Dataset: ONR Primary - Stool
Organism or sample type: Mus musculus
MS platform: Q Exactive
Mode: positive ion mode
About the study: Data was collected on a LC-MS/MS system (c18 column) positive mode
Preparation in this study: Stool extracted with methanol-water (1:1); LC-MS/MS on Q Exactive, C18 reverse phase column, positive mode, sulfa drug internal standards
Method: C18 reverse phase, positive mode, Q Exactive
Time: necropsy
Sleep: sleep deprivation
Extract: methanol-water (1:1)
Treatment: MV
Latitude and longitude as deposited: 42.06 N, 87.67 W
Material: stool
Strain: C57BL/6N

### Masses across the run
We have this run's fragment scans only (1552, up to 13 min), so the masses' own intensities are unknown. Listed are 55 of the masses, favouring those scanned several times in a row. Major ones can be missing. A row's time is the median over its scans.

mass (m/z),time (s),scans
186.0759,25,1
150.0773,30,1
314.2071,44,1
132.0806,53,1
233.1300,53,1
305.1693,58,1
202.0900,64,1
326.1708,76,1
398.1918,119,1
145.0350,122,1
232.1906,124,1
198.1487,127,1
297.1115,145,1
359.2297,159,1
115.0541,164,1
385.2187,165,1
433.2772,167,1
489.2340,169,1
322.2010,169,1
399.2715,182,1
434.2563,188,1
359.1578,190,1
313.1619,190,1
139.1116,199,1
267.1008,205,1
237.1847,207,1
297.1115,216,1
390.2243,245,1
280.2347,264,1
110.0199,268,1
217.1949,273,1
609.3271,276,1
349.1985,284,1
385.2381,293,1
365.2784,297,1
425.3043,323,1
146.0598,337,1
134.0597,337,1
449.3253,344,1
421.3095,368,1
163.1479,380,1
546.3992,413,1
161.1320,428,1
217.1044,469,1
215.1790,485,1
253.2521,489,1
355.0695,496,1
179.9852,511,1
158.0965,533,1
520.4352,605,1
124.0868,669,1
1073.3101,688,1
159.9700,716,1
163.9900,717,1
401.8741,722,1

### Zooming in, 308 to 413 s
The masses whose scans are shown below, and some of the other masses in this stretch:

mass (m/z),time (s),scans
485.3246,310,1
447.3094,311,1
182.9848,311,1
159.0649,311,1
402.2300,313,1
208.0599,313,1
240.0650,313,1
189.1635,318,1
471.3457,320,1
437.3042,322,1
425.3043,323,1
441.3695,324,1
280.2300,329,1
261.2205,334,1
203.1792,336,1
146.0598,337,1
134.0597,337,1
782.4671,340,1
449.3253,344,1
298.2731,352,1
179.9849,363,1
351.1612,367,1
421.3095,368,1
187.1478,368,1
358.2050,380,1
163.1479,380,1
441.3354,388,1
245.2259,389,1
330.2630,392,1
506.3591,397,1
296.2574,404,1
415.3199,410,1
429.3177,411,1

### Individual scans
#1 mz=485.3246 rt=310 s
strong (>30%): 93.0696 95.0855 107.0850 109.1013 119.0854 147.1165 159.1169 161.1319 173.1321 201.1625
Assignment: Composition C30H45O5+; not identified further. Estimated probability 0.98. Class: Prenol lipids.
Peaks:
- 173.1321 C13H17+
- 161.1319 C12H17+
- 159.1169 C12H15+
- 147.1165 C11H15+
- 119.0854 C9H11+
- 109.1013 C8H13+
- 107.0850 C8H11+
- 95.0855 C7H11+
- 93.0696 C7H9+

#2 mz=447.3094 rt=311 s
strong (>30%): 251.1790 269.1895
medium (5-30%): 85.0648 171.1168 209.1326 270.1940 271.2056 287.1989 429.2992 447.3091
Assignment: Likely formula C27H42O5 ([M+H]+, ion C27H43O5+). Estimated probability 0.85. Class: Steroids and steroid derivatives.
Peaks:
- 447.3091 C27H43O5+ (precursor)
- 429.2992 C27H41O4+ (H2O lost)
- 271.2056 C19H27O+
- 269.1895 C19H25O+
- 209.1326 C16H17+
- 171.1168 C13H15+
- 85.0648 C5H9O+

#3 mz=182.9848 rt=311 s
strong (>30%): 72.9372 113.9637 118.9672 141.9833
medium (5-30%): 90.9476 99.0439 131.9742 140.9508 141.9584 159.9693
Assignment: Likely inorganic or metal-containing ion. Estimated probability 0.80.

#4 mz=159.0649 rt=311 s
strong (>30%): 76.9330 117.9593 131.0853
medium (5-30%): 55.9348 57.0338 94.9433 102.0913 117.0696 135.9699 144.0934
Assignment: Likely inorganic or metal-containing ion. A better scan would help confirm this. Estimated probability 0.78.

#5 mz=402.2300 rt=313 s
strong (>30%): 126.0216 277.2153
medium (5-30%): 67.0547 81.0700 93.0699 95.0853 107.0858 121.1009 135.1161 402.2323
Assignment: A weak lead: FA 18:3;O amide of taurine, C20H35NO5S, [M+H]+. Estimated probability 0.61.
Peaks:
- 402.2323 C20H36NO5S+ (precursor)
- 277.2153 C18H29O2+
- 135.1161 C10H15+
- 126.0216 C2H8NO3S+
- 121.1009 C9H13+
- 107.0858 C8H11+
- 95.0853 C7H11+
- 93.0699 C7H9+
- 81.0700 C6H9+
- 67.0547 C5H7+

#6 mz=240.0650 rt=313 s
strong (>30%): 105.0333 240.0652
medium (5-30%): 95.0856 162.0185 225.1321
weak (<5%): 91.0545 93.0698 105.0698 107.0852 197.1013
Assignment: Likely formula C14H9NO3 ([M+H]+, ion C14H10NO3+). Estimated probability 0.82.
Candidates for C14H9NO3 [M+H]+, with the chance of each:
- 6-Benzoyl-2(3H)-benzoxazolone, O=C(c1ccccc1)c1ccc2nc(O)oc2c1, p=0.15
- something else, p=0.85
Peaks:
- 240.0652 C14H10NO3+ (precursor)
- 105.0333 C7H5O+

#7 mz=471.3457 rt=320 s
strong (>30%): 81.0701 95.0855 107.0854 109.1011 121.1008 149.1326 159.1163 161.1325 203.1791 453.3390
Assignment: Composition C30H47O4+; not identified further. Estimated probability 1.00.
Peaks:
- 203.1791 C15H23+
- 161.1325 C12H17+
- 159.1163 C12H15+
- 149.1326 C11H17+
- 121.1008 C9H13+
- 109.1011 C8H13+
- 107.0854 C8H11+
- 95.0855 C7H11+
- 81.0701 C6H9+

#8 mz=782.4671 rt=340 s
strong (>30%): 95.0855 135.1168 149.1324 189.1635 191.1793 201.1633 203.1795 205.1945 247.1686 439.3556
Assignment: Likely formula C41H64O13 ([M+NH4]+, ion C41H68NO13+). Estimated probability 0.99. Class: Prenol lipids.
Candidates for C41H64O13 [M+NH4]+, with the chance of each:
- Narcissiflorine, CC1(C)CCC2(C(=O)O)CCC3(C)C(=CCC4C5(C)CCC(OC6OC(C(=O)O)C(OC7OC(CO)C(O)C7O)C(O)C6O)C(C)(C)C5CCC43C)C2C1, p=0.16
- Momordin Ic, CC1(C)CCC2(C(=O)O)CCC3(C)C(=CCC4C5(C)CCC(OC6OC(C(=O)O)C(O)C(OC7OCC(O)C(O)C7O)C6O)C(C)(C)C5CCC43C)C2C1, p=0.11
- something else, p=0.73
Peaks:
- 439.3556 C30H47O2+
- 247.1686 C16H23O2+
- 205.1945 C15H25+
- 203.1795 C15H23+
- 201.1633 C15H21+
- 191.1793 C14H23+
- 189.1635 C14H21+
- 149.1324 C11H17+
- 135.1168 C10H15+
- 95.0855 C7H11+

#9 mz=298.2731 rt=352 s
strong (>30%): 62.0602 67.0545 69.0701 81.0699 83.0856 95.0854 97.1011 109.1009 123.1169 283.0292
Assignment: N-acylethanolamine; NAE 16:1; C18H35NO2; [M+H]+.
Peaks:
- 123.1169 C9H15+
- 109.1009 C8H13+
- 97.1011 C7H13+
- 95.0854 C7H11+
- 83.0856 C6H11+
- 81.0699 C6H9+
- 69.0701 C5H9+
- 67.0545 C5H7+
- 62.0602 C2H8NO+

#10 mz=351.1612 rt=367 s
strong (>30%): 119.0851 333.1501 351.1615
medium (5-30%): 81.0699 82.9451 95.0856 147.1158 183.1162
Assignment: Best ion formula, uncertain: C20H20FN4O+. Estimated probability 0.72.
Peaks:
- 351.1615 C20H20FN4O+ (precursor)
- 333.1501 C20H18FN4+ (H2O lost)
- 183.1162 C14H15+
- 147.1158 C11H15+
- 119.0851 C9H11+
- 95.0856 C7H11+
- 81.0699 C6H9+

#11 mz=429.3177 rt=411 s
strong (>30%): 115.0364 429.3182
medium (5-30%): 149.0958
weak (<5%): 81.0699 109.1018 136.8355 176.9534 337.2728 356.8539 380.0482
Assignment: Likely formula C22H46O6 ([M+Na]+, ion C22H46NaO6+). Estimated probability 0.95.
Peaks:
- 429.3182 C22H46NaO6+ (precursor)
- 149.0958 C10H13O+
- 115.0364 C3H8NaO3+

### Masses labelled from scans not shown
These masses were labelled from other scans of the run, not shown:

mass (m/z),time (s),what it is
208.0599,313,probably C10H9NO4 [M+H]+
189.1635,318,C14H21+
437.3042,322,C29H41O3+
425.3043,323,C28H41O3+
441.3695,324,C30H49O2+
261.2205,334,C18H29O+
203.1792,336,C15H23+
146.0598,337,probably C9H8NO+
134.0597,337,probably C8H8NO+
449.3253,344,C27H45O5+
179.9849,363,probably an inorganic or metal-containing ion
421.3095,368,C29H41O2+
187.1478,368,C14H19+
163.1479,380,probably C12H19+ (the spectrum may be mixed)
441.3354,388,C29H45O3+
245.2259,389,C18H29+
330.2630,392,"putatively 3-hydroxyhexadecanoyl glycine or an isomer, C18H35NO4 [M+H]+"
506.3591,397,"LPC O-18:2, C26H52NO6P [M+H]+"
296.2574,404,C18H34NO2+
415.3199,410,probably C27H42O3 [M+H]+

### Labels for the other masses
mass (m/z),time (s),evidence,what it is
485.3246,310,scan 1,C30H45O5+
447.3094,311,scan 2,probably C27H42O5 [M+H]+
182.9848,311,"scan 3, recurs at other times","probably an inorganic or metal-containing ion (perhaps background, or a peak's tail)"
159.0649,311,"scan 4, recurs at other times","probably an inorganic or metal-containing ion (perhaps background, or a peak's tail)"
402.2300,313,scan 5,"tentatively FA 18:3;O amide of taurine, C20H35NO5S [M+H]+"
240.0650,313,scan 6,probably C14H9NO3 [M+H]+
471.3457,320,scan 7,C30H47O4+
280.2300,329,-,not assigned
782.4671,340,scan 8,probably C41H64O13 [M+NH4]+
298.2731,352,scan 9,"NAE 16:1, C18H35NO2 [M+H]+"
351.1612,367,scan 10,tentatively C20H20FN4O+
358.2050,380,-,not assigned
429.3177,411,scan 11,probably C22H46O6 [M+Na]+